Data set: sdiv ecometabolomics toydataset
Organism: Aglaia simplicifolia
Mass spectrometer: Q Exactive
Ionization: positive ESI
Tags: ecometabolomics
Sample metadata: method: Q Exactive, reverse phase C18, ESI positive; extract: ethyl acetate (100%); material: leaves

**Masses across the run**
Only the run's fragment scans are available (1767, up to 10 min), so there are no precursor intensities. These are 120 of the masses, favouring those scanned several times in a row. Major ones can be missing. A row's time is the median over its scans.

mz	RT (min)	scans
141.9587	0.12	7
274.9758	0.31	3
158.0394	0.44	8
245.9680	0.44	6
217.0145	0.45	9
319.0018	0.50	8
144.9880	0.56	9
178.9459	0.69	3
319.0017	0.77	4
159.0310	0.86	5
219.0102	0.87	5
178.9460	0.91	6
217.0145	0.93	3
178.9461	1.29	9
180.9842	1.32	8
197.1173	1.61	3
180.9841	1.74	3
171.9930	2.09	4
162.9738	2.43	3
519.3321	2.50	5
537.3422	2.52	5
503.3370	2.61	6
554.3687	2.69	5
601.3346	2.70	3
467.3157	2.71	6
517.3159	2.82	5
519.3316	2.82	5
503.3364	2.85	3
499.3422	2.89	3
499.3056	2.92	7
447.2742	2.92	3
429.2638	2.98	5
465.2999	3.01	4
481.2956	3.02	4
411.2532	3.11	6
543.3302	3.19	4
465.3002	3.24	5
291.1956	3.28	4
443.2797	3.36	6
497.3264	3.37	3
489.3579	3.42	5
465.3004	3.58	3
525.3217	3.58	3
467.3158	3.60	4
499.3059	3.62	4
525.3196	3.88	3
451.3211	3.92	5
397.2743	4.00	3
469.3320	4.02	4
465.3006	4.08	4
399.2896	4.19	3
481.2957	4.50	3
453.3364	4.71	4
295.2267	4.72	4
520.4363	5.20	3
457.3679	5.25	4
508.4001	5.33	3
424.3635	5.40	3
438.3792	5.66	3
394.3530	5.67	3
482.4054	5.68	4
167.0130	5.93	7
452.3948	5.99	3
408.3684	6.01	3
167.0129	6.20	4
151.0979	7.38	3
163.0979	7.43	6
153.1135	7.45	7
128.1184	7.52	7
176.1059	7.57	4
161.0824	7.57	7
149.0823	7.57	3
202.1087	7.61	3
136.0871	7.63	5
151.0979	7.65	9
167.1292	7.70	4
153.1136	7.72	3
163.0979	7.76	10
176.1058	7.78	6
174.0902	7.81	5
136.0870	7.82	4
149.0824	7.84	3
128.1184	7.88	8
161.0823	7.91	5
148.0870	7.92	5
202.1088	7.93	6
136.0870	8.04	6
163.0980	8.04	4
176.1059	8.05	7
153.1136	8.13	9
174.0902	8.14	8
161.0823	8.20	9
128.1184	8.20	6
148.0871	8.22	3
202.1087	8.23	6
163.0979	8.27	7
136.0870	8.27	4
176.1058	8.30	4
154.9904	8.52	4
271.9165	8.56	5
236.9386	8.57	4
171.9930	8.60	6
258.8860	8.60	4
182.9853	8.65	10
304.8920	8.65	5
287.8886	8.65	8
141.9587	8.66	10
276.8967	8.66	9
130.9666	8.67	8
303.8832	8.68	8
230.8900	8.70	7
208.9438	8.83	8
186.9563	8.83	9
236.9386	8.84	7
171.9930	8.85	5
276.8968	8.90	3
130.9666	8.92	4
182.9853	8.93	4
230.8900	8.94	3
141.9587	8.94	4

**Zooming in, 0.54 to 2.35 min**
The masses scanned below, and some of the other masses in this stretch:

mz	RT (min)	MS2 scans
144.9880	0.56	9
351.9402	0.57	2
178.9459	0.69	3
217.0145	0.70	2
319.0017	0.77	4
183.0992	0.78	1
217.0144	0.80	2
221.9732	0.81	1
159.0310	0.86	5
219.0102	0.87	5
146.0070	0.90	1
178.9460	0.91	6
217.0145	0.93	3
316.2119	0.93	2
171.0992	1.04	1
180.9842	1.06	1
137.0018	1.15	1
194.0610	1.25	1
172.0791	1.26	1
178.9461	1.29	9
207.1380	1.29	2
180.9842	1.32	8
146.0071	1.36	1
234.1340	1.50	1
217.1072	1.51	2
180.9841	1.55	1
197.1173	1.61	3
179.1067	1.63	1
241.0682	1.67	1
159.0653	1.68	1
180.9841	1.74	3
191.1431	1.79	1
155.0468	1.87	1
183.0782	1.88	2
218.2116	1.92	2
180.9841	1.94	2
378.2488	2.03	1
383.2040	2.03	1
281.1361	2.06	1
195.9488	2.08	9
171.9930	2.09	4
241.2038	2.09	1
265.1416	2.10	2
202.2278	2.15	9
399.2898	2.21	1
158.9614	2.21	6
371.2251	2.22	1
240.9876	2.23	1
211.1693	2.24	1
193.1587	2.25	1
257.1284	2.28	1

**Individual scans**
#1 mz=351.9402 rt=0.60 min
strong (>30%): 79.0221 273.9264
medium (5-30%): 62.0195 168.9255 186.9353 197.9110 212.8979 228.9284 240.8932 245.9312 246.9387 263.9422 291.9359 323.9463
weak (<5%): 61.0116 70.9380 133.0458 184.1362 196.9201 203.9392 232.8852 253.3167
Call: Reads as inorganic or metal-containing ion.

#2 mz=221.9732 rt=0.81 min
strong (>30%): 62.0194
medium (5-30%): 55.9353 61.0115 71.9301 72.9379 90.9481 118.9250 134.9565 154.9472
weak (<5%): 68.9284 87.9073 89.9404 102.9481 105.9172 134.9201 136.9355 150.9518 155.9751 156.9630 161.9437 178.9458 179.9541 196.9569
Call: Reads as inorganic or metal-containing ion.

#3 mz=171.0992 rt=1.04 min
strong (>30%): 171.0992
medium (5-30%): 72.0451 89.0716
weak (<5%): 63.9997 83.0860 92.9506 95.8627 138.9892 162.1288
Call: Unknown.

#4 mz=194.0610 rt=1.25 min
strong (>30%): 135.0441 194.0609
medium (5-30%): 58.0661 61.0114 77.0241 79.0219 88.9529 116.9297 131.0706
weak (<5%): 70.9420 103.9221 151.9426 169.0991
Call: The ion is C8H13NNaOS+. This ion alone may not settle the call.

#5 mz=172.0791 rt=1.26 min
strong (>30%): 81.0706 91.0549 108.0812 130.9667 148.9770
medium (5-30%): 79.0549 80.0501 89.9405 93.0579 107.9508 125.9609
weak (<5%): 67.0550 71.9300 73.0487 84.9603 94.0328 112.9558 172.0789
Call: Likely formula C8H13NOS ([M+H]+, ion C8H14NOS+).
Fragment ions:
- 79.0549 = C6H7+ loss of C2H7NOS
- 80.0501 = C5H6N+ loss of C3H8OS
- 81.0706 = C6H9+ loss of C2H5NOS
- 91.0549 = C7H7+
- 93.0579 = C6H7N+•
- 108.0812 = C7H10N+ loss of CH4OS
- 172.0789 = C8H14NOS+ precursor
Chance of each structure for C8H13NOS [M+H]+:
- 2-methylsulfinylcyclohexane-1-carbonitrile, CS(=O)C1CCCCC1C#N (0.06)
- C[S+]([O-])CCCCC=CC#N (in silico) (0.05)
- other (0.89)

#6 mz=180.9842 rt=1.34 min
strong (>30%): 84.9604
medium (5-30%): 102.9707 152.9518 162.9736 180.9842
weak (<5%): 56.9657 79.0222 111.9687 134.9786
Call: Reads as inorganic or metal-containing ion.

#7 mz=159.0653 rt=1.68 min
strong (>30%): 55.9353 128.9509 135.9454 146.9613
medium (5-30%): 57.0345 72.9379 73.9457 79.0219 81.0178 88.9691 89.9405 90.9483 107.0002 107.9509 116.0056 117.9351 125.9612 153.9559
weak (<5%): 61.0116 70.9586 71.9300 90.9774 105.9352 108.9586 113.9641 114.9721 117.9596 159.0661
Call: Ion formula probably C7H11O4+. This spectrum alone may not be enough to confirm it. Some main peaks are unassigned, so the spectrum may be mixed.

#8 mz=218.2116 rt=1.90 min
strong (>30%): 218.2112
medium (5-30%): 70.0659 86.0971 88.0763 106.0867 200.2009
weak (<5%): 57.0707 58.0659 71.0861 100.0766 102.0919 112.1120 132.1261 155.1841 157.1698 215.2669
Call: The ion is C12H28NO2+.
Fragment ions:
- 57.0707 = C4H9+
- 71.0861 = C5H11+
- 200.2009 = C12H26NO+ loss of H2O
- 218.2112 = C12H28NO2+ precursor

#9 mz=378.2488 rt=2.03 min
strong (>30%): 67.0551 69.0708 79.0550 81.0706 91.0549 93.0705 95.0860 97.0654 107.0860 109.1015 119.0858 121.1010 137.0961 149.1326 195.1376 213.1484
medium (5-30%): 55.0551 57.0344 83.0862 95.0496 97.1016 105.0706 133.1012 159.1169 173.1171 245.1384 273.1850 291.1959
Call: Likely formula C18H32O7 ([M+NH4]+, ion C18H36NO7+).
Fragment ions:
- 55.0551 = C4H7+
- 57.0344 = C3H5O+
- 67.0551 = C5H7+
- 69.0708 = C5H9+
- 79.0550 = C6H7+
- 81.0706 = C6H9+
- 83.0862 = C6H11+
- 91.0549 = C7H7+
- 93.0705 = C7H9+
- 95.0496 = C6H7O+
- 95.0860 = C7H11+
- 97.0654 = C6H9O+
- 97.1016 = C7H13+
- 105.0706 = C8H9+
- 107.0860 = C8H11+
- 109.1015 = C8H13+
- 119.0858 = C9H11+
- 121.1010 = C9H13+
- 137.0961 = C9H13O+
- 149.1326 = C11H17+
- 159.1169 = C12H15+
- 173.1171 = C9H17O3+
- 195.1376 = C12H19O2+
- 213.1484 = C12H21O3+
- 245.1384 = C12H21O5+

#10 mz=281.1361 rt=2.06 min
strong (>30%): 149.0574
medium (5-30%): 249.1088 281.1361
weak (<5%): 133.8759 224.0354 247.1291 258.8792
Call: Ion formula probably C13H22NaO5+. This ion alone may not settle the call.
Fragment ions:
- 149.0574 = C7H10NaO2+
- 281.1361 = C13H22NaO5+ precursor

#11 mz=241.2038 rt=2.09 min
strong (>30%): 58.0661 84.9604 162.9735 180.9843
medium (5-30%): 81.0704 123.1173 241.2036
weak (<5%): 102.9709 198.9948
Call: Unassigned.

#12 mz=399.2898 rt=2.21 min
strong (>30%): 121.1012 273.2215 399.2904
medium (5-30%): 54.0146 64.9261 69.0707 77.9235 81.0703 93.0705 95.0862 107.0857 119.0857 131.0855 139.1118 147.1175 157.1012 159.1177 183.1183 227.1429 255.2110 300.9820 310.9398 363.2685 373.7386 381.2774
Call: The ion is C26H39O3+.
Fragment ions:
- 69.0707 = C5H9+
- 81.0703 = C6H9+
- 93.0705 = C7H9+
- 95.0862 = C7H11+
- 107.0857 = C8H11+
- 119.0857 = C9H11+
- 121.1012 = C9H13+
- 131.0855 = C10H11+
- 139.1118 = C9H15O+
- 147.1175 = C11H15+
- 157.1012 = C12H13+
- 159.1177 = C12H15+
- 183.1183 = C14H15+
- 227.1429 = C16H19O+
- 255.2110 = C19H27+
- 273.2215 = C19H29O+
- 363.2685 = C26H35O+ loss of 2 H2O
- 399.2904 = C26H39O3+ precursor

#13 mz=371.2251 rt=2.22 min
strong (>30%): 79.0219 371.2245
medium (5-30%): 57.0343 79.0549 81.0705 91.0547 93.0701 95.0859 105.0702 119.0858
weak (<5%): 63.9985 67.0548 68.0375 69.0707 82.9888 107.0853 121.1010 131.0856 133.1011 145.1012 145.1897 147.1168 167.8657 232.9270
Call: By mass alone: 119.0858 C9H11+, 105.0702 C8H9+, 95.0859 C7H11+, 93.0701 C7H9+, 91.0547 C7H7+, 81.0705 C6H9+, 79.0549 C6H7+, 57.0343 C3H5O+. Formula candidates: C20H35O4S+, score 0.41.

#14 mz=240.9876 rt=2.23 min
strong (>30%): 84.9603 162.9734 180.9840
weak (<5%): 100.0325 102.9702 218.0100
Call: Reads as inorganic or metal-containing ion.

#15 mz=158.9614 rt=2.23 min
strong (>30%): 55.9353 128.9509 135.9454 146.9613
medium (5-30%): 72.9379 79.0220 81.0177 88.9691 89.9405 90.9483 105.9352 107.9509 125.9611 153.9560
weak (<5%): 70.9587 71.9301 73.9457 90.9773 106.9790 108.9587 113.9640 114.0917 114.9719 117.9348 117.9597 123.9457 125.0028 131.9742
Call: Reads as salt cluster ion.

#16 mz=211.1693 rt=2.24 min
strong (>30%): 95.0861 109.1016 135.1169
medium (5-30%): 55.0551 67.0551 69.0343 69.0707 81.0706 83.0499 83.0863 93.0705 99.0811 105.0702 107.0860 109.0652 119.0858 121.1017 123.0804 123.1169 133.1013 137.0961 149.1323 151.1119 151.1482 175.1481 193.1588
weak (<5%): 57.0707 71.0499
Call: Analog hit: 12-Hydroxy lauric acid | O=C(O)CCCCCCCCCCCO | [M+H-H2O]+ | delta +12.0000 | +C. That gives C13H23O2+. The formula is firmer than the structure.
Fragment ions:
- 55.0551 = C4H7+
- 57.0707 = C4H9+
- 67.0551 = C5H7+
- 69.0343 = C4H5O+
- 69.0707 = C5H9+
- 71.0499 = C4H7O+
- 81.0706 = C6H9+
- 83.0499 = C5H7O+
- 83.0863 = C6H11+
- 93.0705 = C7H9+
- 95.0861 = C7H11+
- 99.0811 = C6H11O+
- 105.0702 = C8H9+
- 107.0860 = C8H11+
- 109.0652 = C7H9O+
- 109.1016 = C8H13+
- 121.1017 = C9H13+ loss of C4H10O2
- 123.0804 = C8H11O+ loss of C5H12O
- 123.1169 = C9H15+ loss of C4H8O2
- 135.1169 = C10H15+ loss of C3H8O2
- 137.0961 = C9H13O+ loss of C4H10O
- 149.1323 = C11H17+ loss of C2H6O2
- 151.1119 = C10H15O+ loss of C3H8O
- 151.1482 = C11H19+ loss of C2H4O2
- 175.1481 = C13H19+ loss of 2 H2O
- 193.1588 = C13H21O+ loss of H2O

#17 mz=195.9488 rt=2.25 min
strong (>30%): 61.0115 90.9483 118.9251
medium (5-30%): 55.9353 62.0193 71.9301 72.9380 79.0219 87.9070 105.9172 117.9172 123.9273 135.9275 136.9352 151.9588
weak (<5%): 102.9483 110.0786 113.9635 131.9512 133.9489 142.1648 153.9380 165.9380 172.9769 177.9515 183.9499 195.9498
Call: Reads as inorganic or metal-containing ion.

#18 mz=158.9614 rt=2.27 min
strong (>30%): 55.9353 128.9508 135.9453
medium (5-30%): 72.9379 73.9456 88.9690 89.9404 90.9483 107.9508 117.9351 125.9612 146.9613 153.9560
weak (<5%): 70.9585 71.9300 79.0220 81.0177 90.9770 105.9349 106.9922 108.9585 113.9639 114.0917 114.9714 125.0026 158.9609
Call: Reads as salt cluster ion.

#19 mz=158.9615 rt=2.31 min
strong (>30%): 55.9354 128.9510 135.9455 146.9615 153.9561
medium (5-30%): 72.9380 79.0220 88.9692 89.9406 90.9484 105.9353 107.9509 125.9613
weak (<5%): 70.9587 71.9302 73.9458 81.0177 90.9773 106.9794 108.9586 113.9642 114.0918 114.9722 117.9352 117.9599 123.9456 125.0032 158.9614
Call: Reads as salt cluster ion.

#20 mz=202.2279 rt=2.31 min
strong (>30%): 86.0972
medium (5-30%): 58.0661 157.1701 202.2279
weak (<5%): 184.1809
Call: The ion is C11H28N3+. Class: Organonitrogen compounds.
Fragment ions:
- 58.0661 = C3H8N+
- 86.0972 = C5H12N+
- 157.1701 = C9H21N2+ loss of C2H7N
- 202.2279 = C11H28N3+ precursor
Chance of each structure for C11H27N3 [M+H]+:
- 2,6,10-Trimethyl-2,6,10-triazaundecane, CN(C)CCCN(C)CCCN(C)C (0.51)
- other (0.49)

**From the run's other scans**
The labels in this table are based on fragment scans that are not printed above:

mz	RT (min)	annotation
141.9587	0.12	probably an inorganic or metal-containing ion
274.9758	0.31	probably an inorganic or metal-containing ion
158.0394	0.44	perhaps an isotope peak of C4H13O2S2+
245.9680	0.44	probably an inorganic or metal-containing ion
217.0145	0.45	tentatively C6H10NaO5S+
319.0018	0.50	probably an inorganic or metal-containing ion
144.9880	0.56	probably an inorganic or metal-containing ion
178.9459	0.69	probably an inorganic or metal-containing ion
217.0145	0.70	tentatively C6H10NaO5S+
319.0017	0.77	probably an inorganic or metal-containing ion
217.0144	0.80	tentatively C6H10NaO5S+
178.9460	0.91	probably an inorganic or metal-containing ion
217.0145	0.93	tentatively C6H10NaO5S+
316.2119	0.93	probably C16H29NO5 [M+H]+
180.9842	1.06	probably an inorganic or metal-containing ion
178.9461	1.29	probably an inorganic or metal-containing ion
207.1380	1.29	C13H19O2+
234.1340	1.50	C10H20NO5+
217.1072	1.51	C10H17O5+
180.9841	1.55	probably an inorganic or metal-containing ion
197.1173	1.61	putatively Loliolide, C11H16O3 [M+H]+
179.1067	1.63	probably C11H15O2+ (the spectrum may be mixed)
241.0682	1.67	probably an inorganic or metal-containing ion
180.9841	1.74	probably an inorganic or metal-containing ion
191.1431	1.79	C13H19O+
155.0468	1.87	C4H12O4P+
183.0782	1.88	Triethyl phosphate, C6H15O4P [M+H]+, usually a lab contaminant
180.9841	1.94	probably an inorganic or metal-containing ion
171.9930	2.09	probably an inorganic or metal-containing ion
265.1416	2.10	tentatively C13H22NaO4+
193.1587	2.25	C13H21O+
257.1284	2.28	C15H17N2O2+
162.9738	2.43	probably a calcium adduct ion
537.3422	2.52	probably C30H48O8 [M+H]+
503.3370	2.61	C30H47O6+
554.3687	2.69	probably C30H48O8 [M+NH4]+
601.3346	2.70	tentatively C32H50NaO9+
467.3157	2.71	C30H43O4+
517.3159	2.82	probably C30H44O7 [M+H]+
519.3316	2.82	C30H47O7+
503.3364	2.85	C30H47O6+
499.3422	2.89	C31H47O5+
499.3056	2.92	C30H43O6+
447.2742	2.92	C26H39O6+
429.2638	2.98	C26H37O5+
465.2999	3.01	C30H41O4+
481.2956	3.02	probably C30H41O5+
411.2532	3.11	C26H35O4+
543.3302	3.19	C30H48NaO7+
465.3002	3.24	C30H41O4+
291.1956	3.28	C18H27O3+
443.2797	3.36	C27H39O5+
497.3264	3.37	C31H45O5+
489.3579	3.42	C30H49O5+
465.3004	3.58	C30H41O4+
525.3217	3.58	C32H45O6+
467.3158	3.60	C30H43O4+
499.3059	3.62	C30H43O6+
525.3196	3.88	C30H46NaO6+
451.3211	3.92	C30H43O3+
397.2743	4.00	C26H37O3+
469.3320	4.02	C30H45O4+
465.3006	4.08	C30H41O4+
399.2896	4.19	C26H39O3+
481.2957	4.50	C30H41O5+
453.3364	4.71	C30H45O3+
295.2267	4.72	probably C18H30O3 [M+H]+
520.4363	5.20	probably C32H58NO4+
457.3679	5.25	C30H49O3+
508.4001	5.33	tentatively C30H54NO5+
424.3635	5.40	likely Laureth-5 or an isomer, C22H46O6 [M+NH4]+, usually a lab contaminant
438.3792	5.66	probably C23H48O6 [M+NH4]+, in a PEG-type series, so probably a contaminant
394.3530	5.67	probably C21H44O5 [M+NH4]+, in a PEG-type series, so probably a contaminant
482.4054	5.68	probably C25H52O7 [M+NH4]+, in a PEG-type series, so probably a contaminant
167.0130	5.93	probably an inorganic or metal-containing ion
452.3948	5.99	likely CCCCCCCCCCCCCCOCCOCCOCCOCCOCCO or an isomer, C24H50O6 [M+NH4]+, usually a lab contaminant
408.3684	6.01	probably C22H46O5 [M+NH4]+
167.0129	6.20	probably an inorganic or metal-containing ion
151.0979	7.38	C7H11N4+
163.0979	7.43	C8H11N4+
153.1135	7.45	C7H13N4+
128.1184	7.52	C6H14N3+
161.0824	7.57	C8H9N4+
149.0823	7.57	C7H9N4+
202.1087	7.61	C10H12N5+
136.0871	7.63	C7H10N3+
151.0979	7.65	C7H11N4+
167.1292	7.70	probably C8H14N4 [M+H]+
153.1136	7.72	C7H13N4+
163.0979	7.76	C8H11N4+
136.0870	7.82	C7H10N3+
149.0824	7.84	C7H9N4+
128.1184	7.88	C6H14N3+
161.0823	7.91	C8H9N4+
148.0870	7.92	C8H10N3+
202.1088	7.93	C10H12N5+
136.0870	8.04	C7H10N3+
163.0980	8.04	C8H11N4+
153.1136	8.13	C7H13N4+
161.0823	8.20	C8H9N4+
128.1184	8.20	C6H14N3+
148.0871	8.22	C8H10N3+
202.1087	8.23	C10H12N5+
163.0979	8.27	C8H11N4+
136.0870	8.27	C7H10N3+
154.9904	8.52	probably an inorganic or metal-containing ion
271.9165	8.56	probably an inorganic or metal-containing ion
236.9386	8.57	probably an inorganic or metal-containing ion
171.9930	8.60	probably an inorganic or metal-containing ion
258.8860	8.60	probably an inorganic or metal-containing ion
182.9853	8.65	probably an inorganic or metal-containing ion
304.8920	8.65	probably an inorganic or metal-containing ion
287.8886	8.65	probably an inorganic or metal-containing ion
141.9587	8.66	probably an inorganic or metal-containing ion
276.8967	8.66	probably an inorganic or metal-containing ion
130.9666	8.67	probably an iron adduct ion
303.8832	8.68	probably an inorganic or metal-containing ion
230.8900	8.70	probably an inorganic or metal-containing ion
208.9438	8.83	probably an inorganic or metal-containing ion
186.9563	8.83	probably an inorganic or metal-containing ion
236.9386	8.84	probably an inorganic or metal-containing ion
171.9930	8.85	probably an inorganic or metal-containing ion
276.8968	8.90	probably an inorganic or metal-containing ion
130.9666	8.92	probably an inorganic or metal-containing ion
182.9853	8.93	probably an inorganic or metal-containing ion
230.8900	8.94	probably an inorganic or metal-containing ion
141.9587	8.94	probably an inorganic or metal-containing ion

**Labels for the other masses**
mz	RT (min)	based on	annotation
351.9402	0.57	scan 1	probably an inorganic or metal-containing ion
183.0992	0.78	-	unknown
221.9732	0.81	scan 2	probably an inorganic or metal-containing ion
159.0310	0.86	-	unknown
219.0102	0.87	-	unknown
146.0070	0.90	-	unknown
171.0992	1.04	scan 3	unknown
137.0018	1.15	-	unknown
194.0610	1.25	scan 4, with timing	probably [M+Na]+ of the molecule that gives 172.0791 (C8H13NOS)
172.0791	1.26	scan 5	probably C8H13NOS [M+H]+
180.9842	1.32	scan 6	probably an inorganic or metal-containing ion
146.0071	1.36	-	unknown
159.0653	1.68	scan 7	tentatively C7H11O4+ (the spectrum may be mixed)
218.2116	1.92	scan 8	C12H28NO2+
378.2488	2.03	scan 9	probably C18H32O7 [M+NH4]+
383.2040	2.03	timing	probably [M+Na]+ of the molecule that gives 378.2488 (C18H32O7)
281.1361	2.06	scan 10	tentatively C13H22NaO5+
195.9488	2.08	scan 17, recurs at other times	probably an inorganic or metal-containing ion (perhaps background, or a peak's tail)
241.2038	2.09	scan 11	unknown
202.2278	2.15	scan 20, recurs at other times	C11H28N3+ (perhaps background, or a peak's tail)
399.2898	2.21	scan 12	C26H39O3+
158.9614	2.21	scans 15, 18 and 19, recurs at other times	probably a salt cluster ion (perhaps background, or a peak's tail)
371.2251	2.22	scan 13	unknown
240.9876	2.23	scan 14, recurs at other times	probably an inorganic or metal-containing ion (perhaps background, or a peak's tail)
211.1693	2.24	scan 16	C13H23O2+
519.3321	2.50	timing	probably [M+H-H2O]+ of the molecule that gives 537.3422 (C30H48O8)
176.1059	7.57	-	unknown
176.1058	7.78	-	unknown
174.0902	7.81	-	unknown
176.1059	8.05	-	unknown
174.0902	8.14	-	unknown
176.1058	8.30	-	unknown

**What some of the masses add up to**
- At 1.26 min, 2 masses probably come from one molecule, C8H13NOS: 172.0791 [M+H]+ and 194.0610 [M+Na]+.
- At 2.03 min, 2 masses probably come from one molecule, C18H32O7: 378.2488 [M+NH4]+ and 383.2040 [M+Na]+.
- At 2.52 min, 2 masses probably come from one molecule, C30H48O8: 537.3422 [M+H]+ and 519.3321 [M+H-H2O]+.